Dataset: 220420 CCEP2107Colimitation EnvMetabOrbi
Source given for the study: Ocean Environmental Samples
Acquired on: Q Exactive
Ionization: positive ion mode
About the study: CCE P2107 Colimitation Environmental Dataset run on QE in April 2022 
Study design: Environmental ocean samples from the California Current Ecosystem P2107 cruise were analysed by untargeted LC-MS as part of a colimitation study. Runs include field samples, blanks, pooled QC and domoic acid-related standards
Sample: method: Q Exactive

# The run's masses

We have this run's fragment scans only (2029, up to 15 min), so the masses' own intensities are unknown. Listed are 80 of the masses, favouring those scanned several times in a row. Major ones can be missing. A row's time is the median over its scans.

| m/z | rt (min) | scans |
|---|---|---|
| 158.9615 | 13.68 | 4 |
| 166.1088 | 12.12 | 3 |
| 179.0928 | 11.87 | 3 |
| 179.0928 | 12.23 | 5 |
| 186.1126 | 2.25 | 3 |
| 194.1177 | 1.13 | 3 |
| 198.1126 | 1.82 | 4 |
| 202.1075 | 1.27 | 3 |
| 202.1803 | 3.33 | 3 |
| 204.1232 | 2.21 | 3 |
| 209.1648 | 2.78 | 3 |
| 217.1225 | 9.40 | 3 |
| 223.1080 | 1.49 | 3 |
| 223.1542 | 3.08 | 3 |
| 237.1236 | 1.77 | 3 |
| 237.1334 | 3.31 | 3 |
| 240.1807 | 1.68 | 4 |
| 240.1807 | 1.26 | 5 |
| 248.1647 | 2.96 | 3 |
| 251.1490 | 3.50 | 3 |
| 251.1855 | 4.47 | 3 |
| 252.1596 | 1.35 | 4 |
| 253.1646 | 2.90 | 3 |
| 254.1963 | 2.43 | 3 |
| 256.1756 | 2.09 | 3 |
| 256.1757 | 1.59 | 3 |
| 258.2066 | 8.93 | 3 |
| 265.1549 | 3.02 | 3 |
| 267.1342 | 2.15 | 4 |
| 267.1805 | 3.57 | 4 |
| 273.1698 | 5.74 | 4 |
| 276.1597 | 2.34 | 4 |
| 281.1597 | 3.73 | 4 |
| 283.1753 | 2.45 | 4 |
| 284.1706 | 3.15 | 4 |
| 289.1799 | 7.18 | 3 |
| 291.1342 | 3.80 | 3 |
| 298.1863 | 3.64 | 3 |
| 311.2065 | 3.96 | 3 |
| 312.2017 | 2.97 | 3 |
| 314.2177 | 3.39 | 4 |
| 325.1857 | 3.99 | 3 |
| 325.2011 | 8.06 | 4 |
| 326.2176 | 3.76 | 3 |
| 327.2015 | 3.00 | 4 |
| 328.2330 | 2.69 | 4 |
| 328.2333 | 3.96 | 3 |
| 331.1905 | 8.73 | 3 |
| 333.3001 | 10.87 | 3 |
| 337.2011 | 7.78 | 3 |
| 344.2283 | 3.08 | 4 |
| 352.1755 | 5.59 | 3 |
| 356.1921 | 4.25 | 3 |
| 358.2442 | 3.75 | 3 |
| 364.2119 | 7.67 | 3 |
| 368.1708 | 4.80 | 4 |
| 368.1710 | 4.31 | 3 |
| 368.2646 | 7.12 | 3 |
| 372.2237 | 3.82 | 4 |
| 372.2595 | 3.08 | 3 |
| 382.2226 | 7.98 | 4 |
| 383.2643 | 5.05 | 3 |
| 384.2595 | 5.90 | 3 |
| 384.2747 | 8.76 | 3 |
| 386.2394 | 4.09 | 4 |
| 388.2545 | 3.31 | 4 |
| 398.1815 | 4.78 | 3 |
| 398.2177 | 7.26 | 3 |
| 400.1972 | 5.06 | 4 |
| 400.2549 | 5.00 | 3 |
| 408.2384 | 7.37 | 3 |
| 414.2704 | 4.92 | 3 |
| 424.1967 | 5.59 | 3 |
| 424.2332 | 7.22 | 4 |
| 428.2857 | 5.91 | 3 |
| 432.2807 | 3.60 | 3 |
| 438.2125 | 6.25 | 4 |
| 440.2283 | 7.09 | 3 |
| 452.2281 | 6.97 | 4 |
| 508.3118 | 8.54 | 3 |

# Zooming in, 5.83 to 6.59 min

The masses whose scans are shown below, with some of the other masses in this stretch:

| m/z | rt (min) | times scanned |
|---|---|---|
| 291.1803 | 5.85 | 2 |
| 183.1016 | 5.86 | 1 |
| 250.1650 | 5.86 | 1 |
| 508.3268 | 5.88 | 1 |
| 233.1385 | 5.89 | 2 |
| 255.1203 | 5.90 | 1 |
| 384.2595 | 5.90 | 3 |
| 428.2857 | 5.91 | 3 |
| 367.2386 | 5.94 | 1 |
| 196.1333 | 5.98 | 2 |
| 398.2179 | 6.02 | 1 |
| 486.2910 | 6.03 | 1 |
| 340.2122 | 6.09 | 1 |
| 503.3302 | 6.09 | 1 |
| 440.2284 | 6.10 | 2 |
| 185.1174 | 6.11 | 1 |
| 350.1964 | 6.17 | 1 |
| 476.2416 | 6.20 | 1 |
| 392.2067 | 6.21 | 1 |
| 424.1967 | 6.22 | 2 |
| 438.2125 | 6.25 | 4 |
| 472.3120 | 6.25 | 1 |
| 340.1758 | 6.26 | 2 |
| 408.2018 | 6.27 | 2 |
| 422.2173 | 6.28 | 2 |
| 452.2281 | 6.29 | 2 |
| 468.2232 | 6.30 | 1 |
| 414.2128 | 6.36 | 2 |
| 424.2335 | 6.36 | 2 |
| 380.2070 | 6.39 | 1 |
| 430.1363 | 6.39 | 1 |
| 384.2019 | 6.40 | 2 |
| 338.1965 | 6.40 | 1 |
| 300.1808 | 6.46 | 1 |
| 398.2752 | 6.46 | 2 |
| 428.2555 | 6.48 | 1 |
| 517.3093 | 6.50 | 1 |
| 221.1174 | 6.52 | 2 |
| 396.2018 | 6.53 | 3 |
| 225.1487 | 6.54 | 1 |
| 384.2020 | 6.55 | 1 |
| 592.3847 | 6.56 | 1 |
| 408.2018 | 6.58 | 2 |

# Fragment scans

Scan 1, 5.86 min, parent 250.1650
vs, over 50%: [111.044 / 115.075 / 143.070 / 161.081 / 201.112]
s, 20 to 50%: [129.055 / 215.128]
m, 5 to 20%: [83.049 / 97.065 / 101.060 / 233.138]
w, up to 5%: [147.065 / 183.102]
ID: The ion is C11H24NO5+.
Peak assignments: 233.138 C11H21O5+ (NH3 lost) | 215.128 C11H19O4+ (H2O + NH3 lost) | 201.112 C10H17O4+ | 161.081 C7H13O4+ (C4H11NO lost) | 129.055 C6H9O3+ | 115.075 C6H11O2+ (C5H13NO3 lost) | 111.044 C6H7O2+ | 101.060 C5H9O2+ (C6H15NO3 lost) | 97.065 C6H9O+ | 83.049 C5H7O+

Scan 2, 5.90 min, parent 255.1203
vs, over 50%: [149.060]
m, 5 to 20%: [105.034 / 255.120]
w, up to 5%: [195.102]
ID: C11H20NaO5+; most likely C11H20O5 as [M+Na]+. No structure assigned. This ion alone may not settle the call.
Peak assignments: 255.120 precursor | 149.060 C9H9O2+ | 105.034 C7H5O+

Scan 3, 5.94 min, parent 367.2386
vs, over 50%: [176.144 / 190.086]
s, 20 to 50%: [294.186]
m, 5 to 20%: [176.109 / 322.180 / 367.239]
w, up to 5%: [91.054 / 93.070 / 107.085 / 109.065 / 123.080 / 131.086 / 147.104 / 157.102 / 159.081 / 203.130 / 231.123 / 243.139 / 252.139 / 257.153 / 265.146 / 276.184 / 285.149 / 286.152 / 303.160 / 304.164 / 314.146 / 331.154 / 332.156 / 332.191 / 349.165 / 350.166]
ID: Putatively 2-Benzyl-2-dimethylamino-1-(4-morpholinophenyl)-1-butanone (C23H30N2O2, [M+H]+): CCC(Cc1ccccc1)(C(=O)c1ccc(N2CCOCC2)cc1)N(C)C.
Peak assignments: 367.239 precursor | 322.180 C21H24NO2+ (C2H7N lost) | 294.186 C20H24NO+ (C3H7NO lost) | 252.139 C17H18NO+ (C6H13NO lost) | 190.086 C11H12NO2+ (*C(=O)c1ccc(N2CCOCC2)cc1) | 176.144 C12H18N+ (*C(CC)(Cc1ccccc1)N(C)C) | 159.081 C11H11O+ | 131.086 C10H11+

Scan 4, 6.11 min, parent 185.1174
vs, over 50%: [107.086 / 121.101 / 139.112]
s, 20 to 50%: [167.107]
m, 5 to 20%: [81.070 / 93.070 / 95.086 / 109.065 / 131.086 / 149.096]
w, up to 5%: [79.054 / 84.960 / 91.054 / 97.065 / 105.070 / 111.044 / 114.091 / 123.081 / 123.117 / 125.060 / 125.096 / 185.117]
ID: The ion is C10H17O3+.
Peak assignments: 185.117 precursor | 167.107 C10H15O2+ (H2O lost) | 149.096 C10H13O+ (2 H2O lost) | 139.112 C9H15O+ (CH2O2 lost) | 131.086 C10H11+ (3 H2O lost) | 121.101 C9H13+ (CH2O2 + H2O lost) | 109.065 C7H9O+ (C3H8O2 lost) | 107.086 C8H11+ (C2H6O3 lost) | 97.065 C6H9O+ (C4H8O2 lost) | 95.086 C7H11+ (C3H6O3 lost) | 93.070 C7H9+ (C3H8O3 lost) | 81.070 C6H9+ (C4H8O3 lost)

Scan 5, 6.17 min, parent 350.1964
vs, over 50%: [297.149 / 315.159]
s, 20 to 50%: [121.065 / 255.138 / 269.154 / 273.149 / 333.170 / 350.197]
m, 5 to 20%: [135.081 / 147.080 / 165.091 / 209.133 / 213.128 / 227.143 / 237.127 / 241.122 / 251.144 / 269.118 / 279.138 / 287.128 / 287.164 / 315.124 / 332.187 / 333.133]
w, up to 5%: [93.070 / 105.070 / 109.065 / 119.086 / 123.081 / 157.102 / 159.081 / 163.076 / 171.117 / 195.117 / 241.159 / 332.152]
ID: The ion is C19H28NO5+.
Peak assignments: 350.197 precursor | 333.170 C19H25O5+ (NH3 lost) | 315.159 C19H23O4+ (H2O + NH3 lost) | 297.149 C19H21O3+ (2 H2O + NH3 lost) | 287.164 C18H23O3+ (CH5NO2 lost) | 287.128 C17H19O4+ | 279.138 C19H19O2+ | 273.149 C17H21O3+ (C2H7NO2 lost) | 269.154 C18H21O2+ | 269.118 C17H17O3+ | 255.138 C17H19O2+ | 251.144 C18H19O+ | 241.159 C17H21O+ (C2H7NO4 lost) | 241.122 C16H17O2+ | 237.127 C17H17O+ | 227.143 C16H19O+ (C3H9NO4 lost) | 213.128 C15H17O+ (C4H11NO4 lost) | 209.133 C16H17+ | 171.117 C13H15+ (C6H13NO5 lost) | 165.091 C10H13O2+ (C9H15NO3 lost) | 163.076 C10H11O2+ (C9H17NO3 lost) | 159.081 C11H11O+ (C8H17NO4 lost) | 157.102 C12H13+ (C7H15NO5 lost) | 147.080 C10H11O+ | 135.081 C9H11O+ | 123.081 C8H11O+ | 121.065 C8H9O+ | 119.086 C9H11+ | 109.065 C7H9O+ | 93.070 C7H9+

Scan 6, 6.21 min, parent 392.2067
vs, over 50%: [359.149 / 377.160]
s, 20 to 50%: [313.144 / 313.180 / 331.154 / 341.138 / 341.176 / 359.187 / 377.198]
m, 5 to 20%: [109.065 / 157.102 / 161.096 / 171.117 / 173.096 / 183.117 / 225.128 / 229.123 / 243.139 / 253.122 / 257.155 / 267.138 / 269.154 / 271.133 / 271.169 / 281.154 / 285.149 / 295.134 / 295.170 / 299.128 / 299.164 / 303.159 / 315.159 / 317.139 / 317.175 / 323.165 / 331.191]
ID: Likely metal adduct ion.

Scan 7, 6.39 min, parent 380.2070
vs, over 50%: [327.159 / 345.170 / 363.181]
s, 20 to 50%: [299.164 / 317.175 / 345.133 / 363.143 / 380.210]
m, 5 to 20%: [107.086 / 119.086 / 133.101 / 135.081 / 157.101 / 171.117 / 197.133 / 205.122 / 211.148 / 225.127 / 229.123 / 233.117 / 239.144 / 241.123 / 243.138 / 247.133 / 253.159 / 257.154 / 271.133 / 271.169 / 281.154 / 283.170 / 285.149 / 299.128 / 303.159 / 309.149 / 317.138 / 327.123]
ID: C20H30NO6+; most likely C20H26O6 as [M+NH4]+. No structure assigned.
Peak assignments: 380.210 precursor | 363.181 C20H27O6+ (NH3 lost) | 345.170 C20H25O5+ (H2O + NH3 lost) | 327.159 C20H23O4+ (2 H2O + NH3 lost) | 317.175 C19H25O4+ (CH5NO2 lost) | 317.138 C18H21O5+ | 309.149 C20H21O3+ | 303.159 C18H23O4+ (C2H7NO2 lost) | 299.164 C19H23O3+ | 299.128 C18H19O4+ | 285.149 C18H21O3+ | 283.170 C19H23O2+ | 281.154 C19H21O2+ | 271.169 C18H23O2+ (C2H7NO4 lost) | 271.133 C17H19O3+ | 257.154 C17H21O2+ (C3H9NO4 lost) | 253.159 C18H21O+ | 247.133 C15H19O3+ (C5H11NO3 lost) | 243.138 C16H19O2+ (C4H11NO4 lost) | 239.144 C17H19O+ | 233.117 C14H17O3+ (C6H13NO3 lost) | 229.123 C15H17O2+ (C5H13NO4 lost) | 211.148 C16H19+ (C4H11NO6 lost) | 205.122 C13H17O2+ (C7H13NO4 lost) | 197.133 C15H17+ (C5H13NO6 lost) | 171.117 C13H15+ | 157.101 C12H13+ | 135.081 C9H11O+ | 133.101 C10H13+ | 119.086 C9H11+ | 107.086 C8H11+

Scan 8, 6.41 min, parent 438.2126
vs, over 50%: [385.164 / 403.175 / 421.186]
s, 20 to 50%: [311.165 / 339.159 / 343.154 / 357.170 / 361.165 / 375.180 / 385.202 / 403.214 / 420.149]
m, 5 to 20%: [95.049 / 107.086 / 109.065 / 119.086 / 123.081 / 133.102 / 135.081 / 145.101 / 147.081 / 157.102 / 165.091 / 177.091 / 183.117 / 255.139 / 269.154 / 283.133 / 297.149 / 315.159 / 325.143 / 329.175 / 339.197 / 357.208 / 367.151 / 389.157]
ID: C22H32NO8+; most likely C22H28O8 as [M+NH4]+. No structure assigned.
Peak assignments: 421.186 C22H29O8+ (NH3 lost) | 403.175 C22H27O7+ (H2O + NH3 lost) | 375.180 C21H27O6+ (CH5NO2 lost) | 361.165 C20H25O6+ (C2H7NO2 lost) | 357.170 C21H25O5+ | 343.154 C20H23O5+ | 339.159 C21H23O4+ | 329.175 C20H25O4+ (C2H7NO4 lost) | 325.143 C20H21O4+ | 315.159 C19H23O4+ (C3H9NO4 lost) | 311.165 C20H23O3+ | 297.149 C19H21O3+ | 269.154 C18H21O2+ (C4H11NO6 lost) | 255.139 C17H19O2+ (C5H13NO6 lost) | 183.117 C14H15+ | 177.091 C11H13O2+ | 165.091 C10H13O2+ | 157.102 C12H13+ | 147.081 C10H11O+ | 145.101 C11H13+ | 135.081 C9H11O+ | 133.102 C10H13+ | 123.081 C8H11O+ | 119.086 C9H11+ | 109.065 C7H9O+ | 107.086 C8H11+ | 95.049 C6H7O+

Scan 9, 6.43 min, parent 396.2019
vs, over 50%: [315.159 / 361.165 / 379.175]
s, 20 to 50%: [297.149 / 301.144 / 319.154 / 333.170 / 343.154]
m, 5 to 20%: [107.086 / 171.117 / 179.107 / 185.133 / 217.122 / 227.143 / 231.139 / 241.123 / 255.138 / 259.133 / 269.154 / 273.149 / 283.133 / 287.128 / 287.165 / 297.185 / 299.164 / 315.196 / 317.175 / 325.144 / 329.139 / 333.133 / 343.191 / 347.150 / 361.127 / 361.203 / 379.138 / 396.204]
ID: C20H30NO7+; most likely C20H26O7 as [M+NH4]+. No structure assigned.
Peak assignments: 396.204 precursor | 379.175 C20H27O7+ (NH3 lost) | 361.165 C20H25O6+ (H2O + NH3 lost) | 347.150 C19H23O6+ | 343.154 C20H23O5+ (2 H2O + NH3 lost) | 333.170 C19H25O5+ (CH5NO2 lost) | 333.133 C18H21O6+ | 329.139 C19H21O5+ | 325.144 C20H21O4+ | 319.154 C18H23O5+ (C2H7NO2 lost) | 317.175 C19H25O4+ (CH5NO3 lost) | 315.159 C19H23O4+ | 301.144 C18H21O4+ | 299.164 C19H23O3+ | 297.149 C19H21O3+ | 287.165 C18H23O3+ (C2H7NO4 lost) | 287.128 C17H19O4+ | 283.133 C18H19O3+ | 273.149 C17H21O3+ (C3H9NO4 lost) | 269.154 C18H21O2+ | 259.133 C16H19O3+ (C4H11NO4 lost) | 255.138 C17H19O2+ | 231.139 C15H19O2+ (C5H11NO5 lost) | 227.143 C16H19O+ (C4H11NO6 lost) | 217.122 C14H17O2+ (C6H13NO5 lost) | 185.133 C14H17+ | 179.107 C11H15O2+ | 171.117 C13H15+ | 107.086 C8H11+

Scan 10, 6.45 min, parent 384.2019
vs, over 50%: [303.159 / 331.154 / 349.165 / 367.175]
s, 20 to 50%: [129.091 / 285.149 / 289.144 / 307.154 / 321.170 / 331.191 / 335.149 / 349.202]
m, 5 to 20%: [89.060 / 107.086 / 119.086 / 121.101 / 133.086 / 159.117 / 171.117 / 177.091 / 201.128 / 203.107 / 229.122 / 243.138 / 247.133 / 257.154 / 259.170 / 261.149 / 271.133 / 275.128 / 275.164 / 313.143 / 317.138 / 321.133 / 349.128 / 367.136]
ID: C19H30NO7+; most likely C19H26O7 as [M+NH4]+. No structure assigned.
Peak assignments: 367.175 C19H27O7+ (NH3 lost) | 349.165 C19H25O6+ (H2O + NH3 lost) | 335.149 C18H23O6+ | 331.154 C19H23O5+ (2 H2O + NH3 lost) | 321.170 C18H25O5+ (CH5NO2 lost) | 321.133 C17H21O6+ | 317.138 C18H21O5+ | 313.143 C19H21O4+ | 307.154 C17H23O5+ (C2H7NO2 lost) | 303.159 C18H23O4+ | 289.144 C17H21O4+ | 285.149 C18H21O3+ | 275.164 C17H23O3+ (C2H7NO4 lost) | 275.128 C16H19O4+ | 271.133 C17H19O3+ | 261.149 C16H21O3+ (C3H9NO4 lost) | 259.170 C17H23O2+ (C2H7NO5 lost) | 257.154 C17H21O2+ | 247.133 C15H19O3+ (C4H11NO4 lost) | 243.138 C16H19O2+ | 203.107 C13H15O2+ (C6H15NO5 lost) | 201.128 C14H17O+ (C5H13NO6 lost) | 177.091 C11H13O2+ | 171.117 C13H15+ | 159.117 C12H15+ | 133.086 C6H13O3+ | 129.091 C7H13O2+ | 121.101 C9H13+ | 119.086 C9H11+ | 107.086 C8H11+ | 89.060 C4H9O2+

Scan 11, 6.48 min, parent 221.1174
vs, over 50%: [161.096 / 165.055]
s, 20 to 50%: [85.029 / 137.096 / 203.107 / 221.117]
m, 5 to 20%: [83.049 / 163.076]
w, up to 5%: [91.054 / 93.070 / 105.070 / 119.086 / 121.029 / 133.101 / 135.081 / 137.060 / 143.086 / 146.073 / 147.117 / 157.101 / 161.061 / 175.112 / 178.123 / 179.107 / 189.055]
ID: The ion is C13H17O3+.
Peak assignments: 221.117 precursor | 203.107 C13H15O2+ (H2O lost) | 165.055 C9H9O3+ (C4H8 lost) | 163.076 C10H11O2+ (C3H6O lost) | 161.096 C11H13O+ (C2H4O2 lost) | 137.096 C9H13O+ (C4H4O2 lost) | 133.101 C10H13+ (C3H4O3 lost) | 85.029 C4H5O2+ (C9H12O lost) | 83.049 C5H7O+ (C8H10O2 lost)

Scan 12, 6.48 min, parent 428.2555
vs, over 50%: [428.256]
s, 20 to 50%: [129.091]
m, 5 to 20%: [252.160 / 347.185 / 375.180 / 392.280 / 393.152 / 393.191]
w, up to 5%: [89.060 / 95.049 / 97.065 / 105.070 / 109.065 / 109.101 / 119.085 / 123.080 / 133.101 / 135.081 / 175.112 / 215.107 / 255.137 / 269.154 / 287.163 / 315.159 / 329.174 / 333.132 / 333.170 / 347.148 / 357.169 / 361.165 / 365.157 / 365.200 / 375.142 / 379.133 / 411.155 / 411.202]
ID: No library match. Formula: undetermined. Losses from the precursor: HCl to 392.280. Low-mass fragments fit 135.081 C9H11O+, 133.101 C10H13+, 129.091 C7H13O2+, 123.080 C8H11O+, 119.085 C9H11+, 109.101 C8H13+, 109.065 C7H9O+, 105.070 C8H9+, 97.065 C6H9O+, 95.049 C6H7O+, 89.060 C4H9O2+.

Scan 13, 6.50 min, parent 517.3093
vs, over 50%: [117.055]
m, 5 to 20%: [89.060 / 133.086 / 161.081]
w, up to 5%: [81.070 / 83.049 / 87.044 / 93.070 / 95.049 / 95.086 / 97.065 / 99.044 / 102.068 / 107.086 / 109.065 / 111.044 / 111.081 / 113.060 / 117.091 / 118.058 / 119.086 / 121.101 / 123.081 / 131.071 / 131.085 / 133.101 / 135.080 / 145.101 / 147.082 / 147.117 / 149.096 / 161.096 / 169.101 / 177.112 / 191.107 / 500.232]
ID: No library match. Formula: undetermined. Low-mass fragments fit 161.081 C7H13O4+, 133.086 C6H13O3+, 117.055 C5H9O3+, 89.060 C4H9O2+. Commonly read as 89.060 (polyethylene glycol unit), though other structures fit.

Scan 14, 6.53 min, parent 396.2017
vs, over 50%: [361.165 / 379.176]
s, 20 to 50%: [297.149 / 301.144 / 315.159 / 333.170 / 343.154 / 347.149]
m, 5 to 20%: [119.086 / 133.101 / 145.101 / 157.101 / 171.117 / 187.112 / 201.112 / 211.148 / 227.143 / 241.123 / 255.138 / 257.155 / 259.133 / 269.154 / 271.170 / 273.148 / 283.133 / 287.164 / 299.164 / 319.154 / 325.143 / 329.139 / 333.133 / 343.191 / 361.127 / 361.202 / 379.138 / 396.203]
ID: C20H30NO7+; most likely C20H26O7 as [M+NH4]+. No structure assigned.
Peak assignments: 396.203 precursor | 379.176 C20H27O7+ (NH3 lost) | 361.165 C20H25O6+ (H2O + NH3 lost) | 347.149 C19H23O6+ | 343.154 C20H23O5+ (2 H2O + NH3 lost) | 333.170 C19H25O5+ (CH5NO2 lost) | 333.133 C18H21O6+ | 329.139 C19H21O5+ | 325.143 C20H21O4+ | 319.154 C18H23O5+ (C2H7NO2 lost) | 315.159 C19H23O4+ | 301.144 C18H21O4+ | 299.164 C19H23O3+ | 297.149 C19H21O3+ | 287.164 C18H23O3+ (C2H7NO4 lost) | 283.133 C18H19O3+ | 273.148 C17H21O3+ (C3H9NO4 lost) | 271.170 C18H23O2+ (C2H7NO5 lost) | 269.154 C18H21O2+ | 259.133 C16H19O3+ (C4H11NO4 lost) | 257.155 C17H21O2+ (C3H9NO5 lost) | 255.138 C17H19O2+ | 227.143 C16H19O+ (C4H11NO6 lost) | 211.148 C16H19+ (C4H11NO7 lost) | 201.112 C10H17O4+ (C10H13NO3 lost) | 187.112 C13H15O+ | 171.117 C13H15+ | 157.101 C12H13+ | 145.101 C11H13+ | 133.101 C10H13+ | 119.086 C9H11+

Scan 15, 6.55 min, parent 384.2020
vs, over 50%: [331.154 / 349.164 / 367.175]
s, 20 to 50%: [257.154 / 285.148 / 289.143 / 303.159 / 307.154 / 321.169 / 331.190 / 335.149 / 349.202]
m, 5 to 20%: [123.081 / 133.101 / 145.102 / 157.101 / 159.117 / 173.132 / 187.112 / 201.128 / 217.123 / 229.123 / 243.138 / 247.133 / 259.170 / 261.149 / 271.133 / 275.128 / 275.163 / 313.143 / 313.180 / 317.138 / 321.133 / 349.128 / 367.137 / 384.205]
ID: C19H30NO7+; most likely C19H26O7 as [M+NH4]+. No structure assigned.
Peak assignments: 384.205 precursor | 367.175 C19H27O7+ (NH3 lost) | 349.164 C19H25O6+ (H2O + NH3 lost) | 335.149 C18H23O6+ | 331.154 C19H23O5+ (2 H2O + NH3 lost) | 321.169 C18H25O5+ (CH5NO2 lost) | 321.133 C17H21O6+ | 317.138 C18H21O5+ | 313.143 C19H21O4+ | 307.154 C17H23O5+ (C2H7NO2 lost) | 303.159 C18H23O4+ | 289.143 C17H21O4+ | 285.148 C18H21O3+ | 275.128 C16H19O4+ | 271.133 C17H19O3+ | 261.149 C16H21O3+ (C3H9NO4 lost) | 259.170 C17H23O2+ (C2H7NO5 lost) | 257.154 C17H21O2+ | 247.133 C15H19O3+ (C4H11NO4 lost) | 243.138 C16H19O2+ | 217.123 C14H17O2+ (C5H13NO5 lost) | 201.128 C14H17O+ (C5H13NO6 lost) | 187.112 C13H15O+ (C6H15NO6 lost) | 173.132 C13H17+ | 159.117 C12H15+ | 157.101 C12H13+ | 145.102 C11H13+ | 133.101 C10H13+ | 123.081 C8H11O+

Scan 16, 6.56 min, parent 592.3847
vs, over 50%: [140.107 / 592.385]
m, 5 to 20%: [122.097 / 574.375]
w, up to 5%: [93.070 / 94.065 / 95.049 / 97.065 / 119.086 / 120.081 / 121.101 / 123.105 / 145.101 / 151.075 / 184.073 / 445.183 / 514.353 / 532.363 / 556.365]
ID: C33H54NO8+; most likely C33H53NO8 as [M+H]+. No structure assigned. A better scan would help confirm this.
Peak assignments: 592.385 precursor | 574.375 C33H52NO7+ (H2O lost) | 532.363 C31H50NO6+ (C2H4O2 lost) | 140.107 C8H14NO+ | 122.097 C8H12N+

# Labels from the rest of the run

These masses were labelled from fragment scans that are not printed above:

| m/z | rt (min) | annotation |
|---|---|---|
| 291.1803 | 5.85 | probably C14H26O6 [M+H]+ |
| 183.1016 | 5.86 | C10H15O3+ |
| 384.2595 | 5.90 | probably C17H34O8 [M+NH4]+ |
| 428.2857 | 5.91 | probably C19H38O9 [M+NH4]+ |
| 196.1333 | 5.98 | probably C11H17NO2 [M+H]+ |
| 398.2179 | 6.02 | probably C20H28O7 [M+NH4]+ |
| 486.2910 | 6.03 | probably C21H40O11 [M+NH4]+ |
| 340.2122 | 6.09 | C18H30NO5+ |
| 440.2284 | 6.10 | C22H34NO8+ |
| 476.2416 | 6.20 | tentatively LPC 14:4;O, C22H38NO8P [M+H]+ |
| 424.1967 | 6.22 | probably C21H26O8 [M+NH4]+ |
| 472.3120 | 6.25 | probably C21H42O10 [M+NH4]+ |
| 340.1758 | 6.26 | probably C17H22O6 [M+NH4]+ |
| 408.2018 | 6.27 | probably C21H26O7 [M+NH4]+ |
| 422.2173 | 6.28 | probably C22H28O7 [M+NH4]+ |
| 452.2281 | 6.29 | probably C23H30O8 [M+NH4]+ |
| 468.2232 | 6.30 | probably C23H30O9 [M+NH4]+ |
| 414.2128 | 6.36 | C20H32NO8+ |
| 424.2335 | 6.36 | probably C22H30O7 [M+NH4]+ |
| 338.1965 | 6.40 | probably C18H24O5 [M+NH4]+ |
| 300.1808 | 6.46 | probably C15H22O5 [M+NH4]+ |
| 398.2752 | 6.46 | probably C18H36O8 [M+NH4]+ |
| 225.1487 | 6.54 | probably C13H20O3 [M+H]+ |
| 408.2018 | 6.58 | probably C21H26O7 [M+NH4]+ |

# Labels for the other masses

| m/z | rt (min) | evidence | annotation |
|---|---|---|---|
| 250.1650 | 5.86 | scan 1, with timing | probably [M+NH4]+ of the molecule that gives 255.1203 (C11H20O5) |
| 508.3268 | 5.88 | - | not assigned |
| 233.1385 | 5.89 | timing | probably [M+H]+ of the molecule that gives 255.1203 (C11H20O5) |
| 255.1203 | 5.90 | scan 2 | probably C11H20O5 [M+Na]+ |
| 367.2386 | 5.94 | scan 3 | putatively 2-Benzyl-2-dimethylamino-1-(4-morpholinophenyl)-1-butanone, C23H30N2O2 [M+H]+, usually a lab contaminant |
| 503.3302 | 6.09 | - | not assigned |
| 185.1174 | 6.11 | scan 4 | C10H17O3+ |
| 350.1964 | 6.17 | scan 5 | C19H28NO5+ |
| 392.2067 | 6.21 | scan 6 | probably a metal adduct ion |
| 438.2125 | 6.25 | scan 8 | probably C22H28O8 [M+NH4]+ |
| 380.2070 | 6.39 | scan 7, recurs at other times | probably C20H26O6 [M+NH4]+ (perhaps background, or a peak's tail) |
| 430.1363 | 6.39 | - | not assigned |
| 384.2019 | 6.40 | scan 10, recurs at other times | probably C19H26O7 [M+NH4]+ (perhaps background, or a peak's tail) |
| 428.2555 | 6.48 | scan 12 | not assigned |
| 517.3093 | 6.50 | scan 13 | not assigned |
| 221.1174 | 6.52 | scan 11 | C13H17O3+ |
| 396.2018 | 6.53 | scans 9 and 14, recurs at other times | probably C20H26O7 [M+NH4]+ (perhaps background, or a peak's tail) |
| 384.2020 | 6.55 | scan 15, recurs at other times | probably C19H26O7 [M+NH4]+ (perhaps background, or a peak's tail) |
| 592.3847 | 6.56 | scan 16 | probably C33H53NO8 [M+H]+ |

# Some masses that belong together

- At 5.90 min, 3 masses probably come from one molecule, C11H20O5: 255.1203 [M+Na]+, 233.1385 [M+H]+ and 250.1650 [M+NH4]+.